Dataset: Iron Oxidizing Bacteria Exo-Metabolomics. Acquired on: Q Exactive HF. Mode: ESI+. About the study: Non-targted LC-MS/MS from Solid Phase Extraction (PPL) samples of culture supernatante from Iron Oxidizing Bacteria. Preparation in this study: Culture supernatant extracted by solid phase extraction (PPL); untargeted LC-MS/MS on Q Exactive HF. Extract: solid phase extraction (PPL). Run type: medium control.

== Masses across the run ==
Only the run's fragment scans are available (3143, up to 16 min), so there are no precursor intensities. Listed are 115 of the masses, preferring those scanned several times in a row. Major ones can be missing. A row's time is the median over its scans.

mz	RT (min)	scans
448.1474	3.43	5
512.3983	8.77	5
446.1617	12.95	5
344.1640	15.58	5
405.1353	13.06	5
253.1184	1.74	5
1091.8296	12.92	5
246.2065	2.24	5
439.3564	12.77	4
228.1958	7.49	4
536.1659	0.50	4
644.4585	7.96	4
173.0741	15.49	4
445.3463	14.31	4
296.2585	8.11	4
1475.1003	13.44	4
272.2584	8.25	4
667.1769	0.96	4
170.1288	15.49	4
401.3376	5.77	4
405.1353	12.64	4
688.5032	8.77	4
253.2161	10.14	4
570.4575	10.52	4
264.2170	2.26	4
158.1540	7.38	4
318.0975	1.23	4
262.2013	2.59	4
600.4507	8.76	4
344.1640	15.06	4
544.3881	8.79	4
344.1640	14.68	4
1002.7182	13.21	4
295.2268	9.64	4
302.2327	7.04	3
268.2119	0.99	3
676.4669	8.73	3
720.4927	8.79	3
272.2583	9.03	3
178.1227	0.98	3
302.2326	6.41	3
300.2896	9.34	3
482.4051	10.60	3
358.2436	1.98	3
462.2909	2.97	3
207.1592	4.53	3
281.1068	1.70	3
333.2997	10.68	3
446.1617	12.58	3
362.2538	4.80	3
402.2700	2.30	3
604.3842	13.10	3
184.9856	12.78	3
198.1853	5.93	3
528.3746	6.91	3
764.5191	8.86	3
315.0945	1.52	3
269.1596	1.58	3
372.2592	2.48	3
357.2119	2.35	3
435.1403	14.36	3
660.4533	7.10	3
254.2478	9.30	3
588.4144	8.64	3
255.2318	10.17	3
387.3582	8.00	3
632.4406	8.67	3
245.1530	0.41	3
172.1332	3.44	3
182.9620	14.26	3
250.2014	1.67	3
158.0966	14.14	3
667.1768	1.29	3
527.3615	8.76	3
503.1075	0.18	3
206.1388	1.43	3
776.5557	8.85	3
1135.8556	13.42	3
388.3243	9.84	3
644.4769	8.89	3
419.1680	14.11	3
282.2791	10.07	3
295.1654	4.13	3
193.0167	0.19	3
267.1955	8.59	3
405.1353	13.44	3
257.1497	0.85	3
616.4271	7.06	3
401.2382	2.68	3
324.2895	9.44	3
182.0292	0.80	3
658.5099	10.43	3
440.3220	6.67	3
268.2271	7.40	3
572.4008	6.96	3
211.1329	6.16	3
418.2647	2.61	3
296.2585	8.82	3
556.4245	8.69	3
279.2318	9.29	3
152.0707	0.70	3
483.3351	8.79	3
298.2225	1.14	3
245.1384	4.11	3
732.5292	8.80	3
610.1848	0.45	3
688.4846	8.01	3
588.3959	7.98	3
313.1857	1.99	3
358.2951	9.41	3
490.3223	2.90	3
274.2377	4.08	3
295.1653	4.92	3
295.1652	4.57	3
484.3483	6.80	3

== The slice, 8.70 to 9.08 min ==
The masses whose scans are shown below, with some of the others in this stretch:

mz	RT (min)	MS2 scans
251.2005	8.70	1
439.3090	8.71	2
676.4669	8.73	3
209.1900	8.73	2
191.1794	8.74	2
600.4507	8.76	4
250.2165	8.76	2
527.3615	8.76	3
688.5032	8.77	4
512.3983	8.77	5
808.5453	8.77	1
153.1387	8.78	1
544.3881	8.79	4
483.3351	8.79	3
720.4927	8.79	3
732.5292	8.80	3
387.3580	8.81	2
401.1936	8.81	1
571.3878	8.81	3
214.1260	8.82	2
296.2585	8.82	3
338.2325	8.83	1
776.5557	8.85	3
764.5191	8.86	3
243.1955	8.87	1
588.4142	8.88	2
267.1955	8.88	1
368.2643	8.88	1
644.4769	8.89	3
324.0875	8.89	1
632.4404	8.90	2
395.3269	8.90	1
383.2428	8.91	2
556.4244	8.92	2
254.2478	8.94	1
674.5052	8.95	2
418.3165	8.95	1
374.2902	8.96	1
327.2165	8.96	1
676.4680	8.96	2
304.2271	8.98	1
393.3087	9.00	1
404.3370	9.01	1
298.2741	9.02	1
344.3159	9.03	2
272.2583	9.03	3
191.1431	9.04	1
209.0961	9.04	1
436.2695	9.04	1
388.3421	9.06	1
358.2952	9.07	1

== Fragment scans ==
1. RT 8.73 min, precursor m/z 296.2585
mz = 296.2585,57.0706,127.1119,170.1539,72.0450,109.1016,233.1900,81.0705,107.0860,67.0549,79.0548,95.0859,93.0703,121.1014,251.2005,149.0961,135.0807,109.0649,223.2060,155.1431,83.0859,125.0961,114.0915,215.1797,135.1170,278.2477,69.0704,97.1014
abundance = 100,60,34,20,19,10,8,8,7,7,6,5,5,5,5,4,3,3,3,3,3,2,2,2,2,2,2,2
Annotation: Composition C18H34NO2+; not identified further. (p = 0.93).
Annotated peaks: 57.0706: C4H9+; 67.0549: C5H7+; 72.0450: C3H6NO+; 79.0548: C6H7+; 81.0705: C6H9+; 83.0859: C6H11+; 93.0703: C7H9+; 95.0859: C7H11+; 107.0860: C8H11+; 109.0649: C7H9O+; 109.1016: C8H13+; 121.1014: C9H13+; 127.1119: C8H15O+; 135.0807: C9H11O+; 149.0961: C10H13O+; 155.1431: C10H19O+; 170.1539: C10H20NO+; 223.2060: C15H27O+ loss of C3H7NO; 233.1900: C16H25O+; 251.2005: C16H27O2+ loss of C2H7N; 296.2585: C18H34NO2+ precursor

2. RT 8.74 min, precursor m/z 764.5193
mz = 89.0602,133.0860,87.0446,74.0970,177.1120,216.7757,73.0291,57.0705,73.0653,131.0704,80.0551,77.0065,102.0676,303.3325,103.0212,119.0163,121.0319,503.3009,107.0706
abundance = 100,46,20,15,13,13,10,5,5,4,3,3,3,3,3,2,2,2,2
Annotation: Low-mass fragments fit 133.0860 C6H13O3+, 89.0602 C4H9O2+, 87.0446 C4H7O2+, 74.0970 C4H12N+, 73.0653 C4H9O+, 73.0291 C3H5O2+, 57.0705 C4H9+. Commonly read as 133.0860 (polyethylene glycol unit), 89.0602 (polyethylene glycol unit), though other structures fit. No formula scored well. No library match.

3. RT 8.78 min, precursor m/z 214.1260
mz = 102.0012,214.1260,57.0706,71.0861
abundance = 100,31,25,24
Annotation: C11H19NOS, seen as [M+H]+; assigned to Octhilinone, CCCCCCCCn1sccc1=O. (p = 0.97).
Chance of each structure for C11H19NOS [M+H]+: Octhilinone, CCCCCCCCn1sccc1=O: 97%; not listed: 3%
Annotated peaks: 57.0706: C4H9+ (*CCCC); 71.0861: C5H11+ (*CCCCC); 102.0012: C3H4NOS+; 214.1260: C11H20NOS+ precursor

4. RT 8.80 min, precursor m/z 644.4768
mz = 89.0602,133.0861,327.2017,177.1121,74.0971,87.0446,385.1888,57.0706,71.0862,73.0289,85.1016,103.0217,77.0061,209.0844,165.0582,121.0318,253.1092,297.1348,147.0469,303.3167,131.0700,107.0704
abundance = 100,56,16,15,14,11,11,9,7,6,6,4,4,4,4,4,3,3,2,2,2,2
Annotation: Low-mass fragments fit 133.0861 C6H13O3+, 89.0602 C4H9O2+, 87.0446 C4H7O2+, 85.1016 C6H13+, 74.0971 C4H12N+, 73.0289 C3H5O2+, 71.0862 C5H11+. Commonly read as 133.0861 (polyethylene glycol unit), 89.0602 (polyethylene glycol unit), though other structures fit. No formula scored well. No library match.

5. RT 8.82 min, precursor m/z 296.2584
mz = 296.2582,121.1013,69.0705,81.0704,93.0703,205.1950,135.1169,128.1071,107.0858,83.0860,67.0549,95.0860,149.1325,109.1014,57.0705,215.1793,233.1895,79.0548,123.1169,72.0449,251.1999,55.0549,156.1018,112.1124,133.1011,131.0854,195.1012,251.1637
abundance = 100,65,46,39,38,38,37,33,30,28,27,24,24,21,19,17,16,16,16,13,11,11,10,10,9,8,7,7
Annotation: Composition C18H34NO2+; not identified further. (p = 1.00).
Annotated peaks: 55.0549: C4H7+; 57.0705: C4H9+; 67.0549: C5H7+; 69.0705: C5H9+; 79.0548: C6H7+; 81.0704: C6H9+; 83.0860: C6H11+; 93.0703: C7H9+; 95.0860: C7H11+; 107.0858: C8H11+; 109.1014: C8H13+; 121.1013: C9H13+; 123.1169: C9H15+; 131.0854: C10H11+; 133.1011: C10H13+; 135.1169: C10H15+; 149.1325: C11H17+; 156.1018: C8H14NO2+; 205.1950: C15H25+ loss of C3H9NO2; 215.1793: C16H23+; 296.2582: C18H34NO2+ precursor

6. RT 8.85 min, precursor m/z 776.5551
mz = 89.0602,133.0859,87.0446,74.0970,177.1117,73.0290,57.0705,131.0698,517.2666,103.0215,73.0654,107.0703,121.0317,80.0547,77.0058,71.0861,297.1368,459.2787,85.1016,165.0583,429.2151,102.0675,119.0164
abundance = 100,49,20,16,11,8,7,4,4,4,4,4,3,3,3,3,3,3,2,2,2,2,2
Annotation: Low-mass fragments fit 133.0859 C6H13O3+, 89.0602 C4H9O2+, 87.0446 C4H7O2+, 74.0970 C4H12N+, 73.0290 C3H5O2+, 57.0705 C4H9+. Commonly read as 133.0859 (polyethylene glycol unit), 89.0602 (polyethylene glycol unit), though other structures fit. No formula scored well. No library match.

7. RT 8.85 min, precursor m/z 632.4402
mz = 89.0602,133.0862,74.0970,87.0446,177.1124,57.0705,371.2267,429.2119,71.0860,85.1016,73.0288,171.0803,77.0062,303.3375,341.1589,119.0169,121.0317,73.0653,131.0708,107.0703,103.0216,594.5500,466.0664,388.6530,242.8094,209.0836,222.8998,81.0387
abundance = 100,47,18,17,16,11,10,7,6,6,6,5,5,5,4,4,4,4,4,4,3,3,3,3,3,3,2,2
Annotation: Low-mass fragments fit 133.0862 C6H13O3+, 89.0602 C4H9O2+, 87.0446 C4H7O2+, 85.1016 C6H13+, 74.0970 C4H12N+, 73.0288 C3H5O2+, 71.0860 C5H11+, 57.0705 C4H9+. Commonly read as 133.0862 (polyethylene glycol unit), 89.0602 (polyethylene glycol unit), though other structures fit. No formula scored well. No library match.

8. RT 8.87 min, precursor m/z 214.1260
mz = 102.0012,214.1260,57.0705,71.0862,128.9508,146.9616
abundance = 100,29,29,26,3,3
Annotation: Composition C11H20NOS+; not identified further. (p = 1.00).
Annotated peaks: 57.0705: C4H9+; 71.0862: C5H11+; 102.0012: C3H4NOS+; 214.1260: C11H20NOS+ precursor

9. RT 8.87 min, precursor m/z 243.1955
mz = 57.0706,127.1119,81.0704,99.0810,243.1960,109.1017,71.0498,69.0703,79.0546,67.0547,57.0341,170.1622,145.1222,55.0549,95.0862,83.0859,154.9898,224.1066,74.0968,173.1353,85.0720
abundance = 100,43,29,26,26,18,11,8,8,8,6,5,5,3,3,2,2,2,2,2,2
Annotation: Composition C14H27O3+; not identified further. (p = 0.99).
Annotated peaks: 57.0341: C3H5O+; 57.0706: C4H9+; 67.0547: C5H7+; 69.0703: C5H9+; 71.0498: C4H7O+; 79.0546: C6H7+; 81.0704: C6H9+; 99.0810: C6H11O+; 109.1017: C8H13+; 127.1119: C8H15O+; 145.1222: C8H17O2+ loss of C6H10O; 243.1960: C14H27O3+ precursor

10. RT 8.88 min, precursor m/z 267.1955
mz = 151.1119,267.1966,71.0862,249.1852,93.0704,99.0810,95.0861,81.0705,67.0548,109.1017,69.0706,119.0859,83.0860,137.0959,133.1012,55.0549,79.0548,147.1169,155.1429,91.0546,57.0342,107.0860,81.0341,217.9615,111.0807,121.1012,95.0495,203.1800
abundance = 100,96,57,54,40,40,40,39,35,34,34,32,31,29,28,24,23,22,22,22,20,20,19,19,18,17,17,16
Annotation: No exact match. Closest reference: FA 18:3;O ([M+H]+ 295.2268), shifted by -28.0313 (-C2H4). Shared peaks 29, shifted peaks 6. So [M+H]+ of C16H26O3. Suggests C2H4 fewer (chain two carbons shorter). The scaffold is a hypothesis.
Annotated peaks: 55.0549: C4H7+; 57.0342: C3H5O+; 67.0548: C5H7+; 69.0706: C5H9+; 71.0862: C5H11+; 79.0548: C6H7+; 81.0341: C5H5O+; 81.0705: C6H9+; 83.0860: C6H11+; 91.0546: C7H7+; 93.0704: C7H9+; 95.0495: C6H7O+; 95.0861: C7H11+; 99.0810: C6H11O+; 107.0860: C8H11+; 109.1017: C8H13+; 119.0859: C9H11+; 121.1012: C9H13+; 133.1012: C10H13+; 137.0959: C9H13O+; 147.1169: C11H15+; 151.1119: C10H15O+; 249.1852: C16H25O2+ loss of H2O; 267.1966: C16H27O3+ precursor

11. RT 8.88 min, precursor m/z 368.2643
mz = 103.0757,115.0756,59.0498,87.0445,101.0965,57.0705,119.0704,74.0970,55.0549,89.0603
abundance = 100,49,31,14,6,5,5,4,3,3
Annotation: C17H38NO7+; most likely C17H34O7 as [M+NH4]+. No structure assigned. (p = 0.91). Class: Organooxygen compounds.
Annotated peaks: 57.0705: C4H9+; 59.0498: C3H7O+; 87.0445: C4H7O2+; 101.0965: C6H13O+; 103.0757: C5H11O2+; 115.0756: C6H11O2+; 119.0704: C5H11O3+

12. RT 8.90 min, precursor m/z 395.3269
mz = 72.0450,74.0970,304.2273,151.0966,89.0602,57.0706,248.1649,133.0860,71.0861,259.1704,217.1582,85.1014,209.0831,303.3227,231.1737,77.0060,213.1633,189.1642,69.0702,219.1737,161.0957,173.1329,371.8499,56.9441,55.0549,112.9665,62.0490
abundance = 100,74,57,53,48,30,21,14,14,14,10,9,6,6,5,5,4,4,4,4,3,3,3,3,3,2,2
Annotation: Best ion formula, uncertain: C23H43N2O3+. (p = 0.58).
Annotated peaks: 57.0706: C4H9+; 71.0861: C5H11+; 72.0450: C3H6NO+; 74.0970: C4H12N+; 85.1014: C6H13+

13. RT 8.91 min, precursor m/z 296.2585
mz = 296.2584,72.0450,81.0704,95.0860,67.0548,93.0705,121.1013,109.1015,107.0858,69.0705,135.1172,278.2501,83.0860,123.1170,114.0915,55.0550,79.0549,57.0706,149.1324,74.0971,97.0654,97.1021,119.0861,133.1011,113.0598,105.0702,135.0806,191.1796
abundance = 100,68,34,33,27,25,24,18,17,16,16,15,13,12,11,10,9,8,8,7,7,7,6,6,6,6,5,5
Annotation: Composition C18H34NO2+; not identified further. (p = 0.99).
Annotated peaks: 55.0550: C4H7+; 57.0706: C4H9+; 67.0548: C5H7+; 69.0705: C5H9+; 72.0450: C3H6NO+; 74.0971: C4H12N+; 79.0549: C6H7+; 81.0704: C6H9+; 83.0860: C6H11+; 93.0705: C7H9+; 95.0860: C7H11+; 97.0654: C6H9O+; 97.1021: C7H13+; 105.0702: C8H9+; 107.0858: C8H11+; 109.1015: C8H13+; 113.0598: C6H9O2+; 114.0915: C6H12NO+; 119.0861: C9H11+; 121.1013: C9H13+; 123.1170: C9H15+; 133.1011: C10H13+; 135.0806: C9H11O+; 135.1172: C10H15+; 149.1324: C11H17+; 191.1796: C14H23+; 296.2584: C18H34NO2+ precursor

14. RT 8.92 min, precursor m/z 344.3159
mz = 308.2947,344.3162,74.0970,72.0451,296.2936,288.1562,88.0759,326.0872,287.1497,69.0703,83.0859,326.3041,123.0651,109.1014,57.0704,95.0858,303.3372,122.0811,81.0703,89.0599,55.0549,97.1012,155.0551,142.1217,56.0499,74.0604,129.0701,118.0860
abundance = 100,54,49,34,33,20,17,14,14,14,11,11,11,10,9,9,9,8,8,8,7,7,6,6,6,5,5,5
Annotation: C20H42NO3+; most likely C20H41NO3 as [M+H]+. No structure assigned.

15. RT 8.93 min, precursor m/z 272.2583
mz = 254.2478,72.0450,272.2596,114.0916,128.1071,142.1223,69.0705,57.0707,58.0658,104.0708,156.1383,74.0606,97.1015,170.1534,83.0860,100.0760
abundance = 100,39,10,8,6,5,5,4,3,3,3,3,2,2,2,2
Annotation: Composition C16H34NO2+; not identified further. (p = 1.00).
Chance of each structure for C16H33NO2 [M+H]+: 14-hydroxy-N,N-dimethyltetradecanamide, CN(C)C(=O)CCCCCCCCCCCCCO: 42%; CCCCCCCCCCCC(O)CC(=O)N(C)C (in silico): 3%; CCCCCCCCCCCCC(O)C(=O)N(C)C (in silico): 3%; not listed: 52%
Annotated peaks: 57.0707: C4H9+; 69.0705: C5H9+; 72.0450: C3H6NO+; 114.0916: C6H12NO+; 128.1071: C7H14NO+; 142.1223: C8H16NO+; 254.2478: C16H32NO+ loss of H2O; 272.2596: C16H34NO2+ precursor

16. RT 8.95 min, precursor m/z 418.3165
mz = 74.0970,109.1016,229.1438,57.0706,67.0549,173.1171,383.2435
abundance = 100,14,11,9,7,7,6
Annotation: Best ion formula, uncertain: C22H44NO6+. (p = 0.85).
Annotated peaks: 57.0706: C4H9+; 67.0549: C5H7+; 74.0970: C4H12N+; 109.1016: C8H13+; 173.1171: C9H17O3+; 229.1438: C12H21O4+

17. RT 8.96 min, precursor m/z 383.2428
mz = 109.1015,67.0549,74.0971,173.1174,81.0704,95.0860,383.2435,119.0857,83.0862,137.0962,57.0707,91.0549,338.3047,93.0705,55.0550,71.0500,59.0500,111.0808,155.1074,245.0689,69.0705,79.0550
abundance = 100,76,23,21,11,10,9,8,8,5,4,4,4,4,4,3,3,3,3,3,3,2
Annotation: Best ion formula, uncertain: C21H35O6+. This spectrum alone may not be enough to confirm it. (p = 0.66).
Annotated peaks: 57.0707: C4H9+; 67.0549: C5H7+; 81.0704: C6H9+; 83.0862: C6H11+; 91.0549: C7H7+; 95.0860: C7H11+; 109.1015: C8H13+; 119.0857: C9H11+; 137.0962: C9H13O+; 173.1174: C9H17O3+; 383.2435: C21H35O6+ precursor

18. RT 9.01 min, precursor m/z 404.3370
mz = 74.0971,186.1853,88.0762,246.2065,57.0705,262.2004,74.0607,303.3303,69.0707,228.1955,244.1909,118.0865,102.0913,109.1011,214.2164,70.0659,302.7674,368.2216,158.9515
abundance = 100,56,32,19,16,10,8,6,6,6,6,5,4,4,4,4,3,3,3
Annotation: Best ion formula, uncertain: C22H46NO5+. (p = 0.81).
Annotated peaks: 57.0705: C4H9+; 69.0707: C5H9+; 74.0607: C3H8NO+; 74.0971: C4H12N+; 88.0762: C4H10NO+; 102.0913: C5H12NO+; 109.1011: C8H13+; 118.0865: C5H12NO2+; 186.1853: C11H24NO+; 244.1909: C13H26NO3+; 246.2065: C13H28NO3+

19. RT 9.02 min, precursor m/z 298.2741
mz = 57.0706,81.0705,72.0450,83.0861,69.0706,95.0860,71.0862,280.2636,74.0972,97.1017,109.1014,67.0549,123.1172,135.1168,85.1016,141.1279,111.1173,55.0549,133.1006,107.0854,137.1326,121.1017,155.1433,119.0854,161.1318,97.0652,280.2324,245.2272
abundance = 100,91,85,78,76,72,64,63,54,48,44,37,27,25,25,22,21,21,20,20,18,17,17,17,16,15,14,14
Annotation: Composition C18H36NO2+; not identified further. (p = 1.00).
Annotated peaks: 55.0549: C4H7+; 57.0706: C4H9+; 67.0549: C5H7+; 69.0706: C5H9+; 71.0862: C5H11+; 72.0450: C3H6NO+; 74.0972: C4H12N+; 81.0705: C6H9+; 83.0861: C6H11+; 85.1016: C6H13+; 95.0860: C7H11+; 97.0652: C6H9O+; 97.1017: C7H13+; 107.0854: C8H11+; 109.1014: C8H13+; 111.1173: C8H15+; 119.0854: C9H11+; 121.1017: C9H13+; 123.1172: C9H15+; 135.1168: C10H15+; 137.1326: C10H17+; 141.1279: C9H17O+; 155.1433: C10H19O+; 245.2272: C18H29+ loss of 2 H2O + NH3; 280.2636: C18H34NO+ loss of H2O

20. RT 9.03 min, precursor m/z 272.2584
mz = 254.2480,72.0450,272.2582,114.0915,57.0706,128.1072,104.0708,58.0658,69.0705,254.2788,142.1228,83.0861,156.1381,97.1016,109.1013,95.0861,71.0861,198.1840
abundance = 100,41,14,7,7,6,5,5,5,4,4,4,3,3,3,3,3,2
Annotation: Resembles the [M+H]+ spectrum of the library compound (CC(C)CNC(=O)CCCCCCCCCO, m/z 244.2271); the precursor differs by +C2H4. (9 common, 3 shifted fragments) That gives C16H33NO2 ([M+H]+). Treat the relationship as a lead only.
Annotated peaks: 57.0706: C4H9+; 69.0705: C5H9+; 72.0450: C3H6NO+; 83.0861: C6H11+; 95.0861: C7H11+; 97.1016: C7H13+; 109.1013: C8H13+; 114.0915: C6H12NO+; 128.1072: C7H14NO+; 142.1228: C8H16NO+; 156.1381: C9H18NO+; 254.2480: C16H32NO+ loss of H2O; 272.2582: C16H34NO2+ precursor

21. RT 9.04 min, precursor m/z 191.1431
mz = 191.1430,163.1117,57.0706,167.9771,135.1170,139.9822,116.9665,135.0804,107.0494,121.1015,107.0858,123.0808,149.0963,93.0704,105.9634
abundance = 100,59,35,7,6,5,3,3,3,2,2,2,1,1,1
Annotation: Composition C13H19O+; not identified further. This scan alone may not settle the call. (p = 0.98).
Annotated peaks: 57.0706: C4H9+; 107.0494: C7H7O+ loss of C6H12; 121.1015: C9H13+ loss of C4H6O; 135.0804: C9H11O+ loss of C4H8; 135.1170: C10H15+ loss of C3H4O; 163.1117: C11H15O+ loss of C2H4; 191.1430: C13H19O+ precursor

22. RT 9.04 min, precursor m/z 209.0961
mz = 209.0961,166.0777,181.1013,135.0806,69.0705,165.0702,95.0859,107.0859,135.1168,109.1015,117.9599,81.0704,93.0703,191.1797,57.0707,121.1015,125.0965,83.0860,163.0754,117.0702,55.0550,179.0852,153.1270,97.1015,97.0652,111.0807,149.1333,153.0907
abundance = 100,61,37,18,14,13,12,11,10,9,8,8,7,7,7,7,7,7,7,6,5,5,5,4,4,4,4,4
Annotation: Composition C15H13O+; not identified further.

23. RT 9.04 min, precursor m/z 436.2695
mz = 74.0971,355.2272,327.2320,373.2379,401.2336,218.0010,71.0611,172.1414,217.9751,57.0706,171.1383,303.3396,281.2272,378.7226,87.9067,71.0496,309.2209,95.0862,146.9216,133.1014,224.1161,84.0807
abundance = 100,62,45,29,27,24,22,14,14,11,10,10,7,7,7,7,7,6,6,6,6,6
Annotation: Best ion formula, uncertain: C24H38NO6+. (p = 0.81).
Annotated peaks: 57.0706: C4H9+; 71.0496: C4H7O+; 95.0862: C7H11+; 133.1014: C10H13+; 171.1383: C10H19O2+; 281.2272: C21H29+; 355.2272: C23H31O3+; 373.2379: C23H33O4+ loss of CH5NO2; 401.2336: C24H33O5+ loss of H2O + NH3

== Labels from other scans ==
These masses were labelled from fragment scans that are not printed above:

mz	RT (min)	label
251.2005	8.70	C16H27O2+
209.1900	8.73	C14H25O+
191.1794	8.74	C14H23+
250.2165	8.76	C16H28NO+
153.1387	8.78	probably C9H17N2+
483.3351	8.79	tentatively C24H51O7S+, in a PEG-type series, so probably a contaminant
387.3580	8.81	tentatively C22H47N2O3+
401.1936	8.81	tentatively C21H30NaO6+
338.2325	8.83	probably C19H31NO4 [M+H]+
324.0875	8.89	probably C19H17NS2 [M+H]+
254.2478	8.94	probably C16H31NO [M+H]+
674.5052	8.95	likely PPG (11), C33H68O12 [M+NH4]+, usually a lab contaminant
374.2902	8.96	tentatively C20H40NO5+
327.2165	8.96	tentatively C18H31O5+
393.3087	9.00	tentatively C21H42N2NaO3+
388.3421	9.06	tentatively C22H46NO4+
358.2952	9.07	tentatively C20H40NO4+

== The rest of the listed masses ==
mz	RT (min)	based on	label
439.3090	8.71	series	probably a PEG-type polymer or detergent, in a series with steps of C2H4O
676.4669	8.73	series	probably a PEG-type polymer or detergent, in a series with steps of C2H4O
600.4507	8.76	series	probably a PEG-type polymer or detergent, in a series with steps of C2H4O
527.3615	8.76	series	probably a PEG-type polymer or detergent, in a series with steps of C2H4O
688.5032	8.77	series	probably a PEG-type polymer or detergent, in a series with steps of C2H4O
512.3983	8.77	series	probably a PEG-type polymer or detergent, in a series with steps of C2H4O
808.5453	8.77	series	probably a PEG-type polymer or detergent, in a series with steps of C2H4O
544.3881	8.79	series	probably a PEG-type polymer or detergent, in a series with steps of C2H4O
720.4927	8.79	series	probably a PEG-type polymer or detergent, in a series with steps of C2H4O
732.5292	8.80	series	probably a PEG-type polymer or detergent, in a series with steps of C2H4O
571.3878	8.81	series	probably a PEG-type polymer or detergent, in a series with steps of C2H4O
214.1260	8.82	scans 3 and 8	Octhilinone, C11H19NOS [M+H]+, usually a lab contaminant
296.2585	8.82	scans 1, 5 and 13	C18H34NO2+
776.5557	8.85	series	probably a PEG-type polymer or detergent, in a series with steps of C2H4O
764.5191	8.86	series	probably a PEG-type polymer or detergent, in a series with steps of C2H4O
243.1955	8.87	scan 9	C14H27O3+
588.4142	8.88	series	probably a PEG-type polymer or detergent, in a series with steps of C2H4O
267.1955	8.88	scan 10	probably C16H26O3 [M+H]+
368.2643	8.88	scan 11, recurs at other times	probably C17H34O7 [M+NH4]+ (perhaps background, or a peak's tail)
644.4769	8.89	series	probably a PEG-type polymer or detergent, in a series with steps of C2H4O
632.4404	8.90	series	probably a PEG-type polymer or detergent, in a series with steps of C2H4O
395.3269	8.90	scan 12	tentatively C23H43N2O3+
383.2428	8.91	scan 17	tentatively C21H35O6+
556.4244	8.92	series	probably a PEG-type polymer or detergent, in a series with steps of C2H4O
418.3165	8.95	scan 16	tentatively C22H44NO6+
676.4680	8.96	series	probably a PEG-type polymer or detergent, in a series with steps of C2H4O
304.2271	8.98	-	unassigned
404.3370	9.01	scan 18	tentatively C22H46NO5+
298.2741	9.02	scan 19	C18H36NO2+
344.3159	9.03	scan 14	probably C20H41NO3 [M+H]+
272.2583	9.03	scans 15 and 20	probably C16H33NO2 [M+H]+
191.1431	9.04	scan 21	probably C13H19O+
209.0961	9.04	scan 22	probably C15H13O+
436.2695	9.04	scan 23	tentatively C24H38NO6+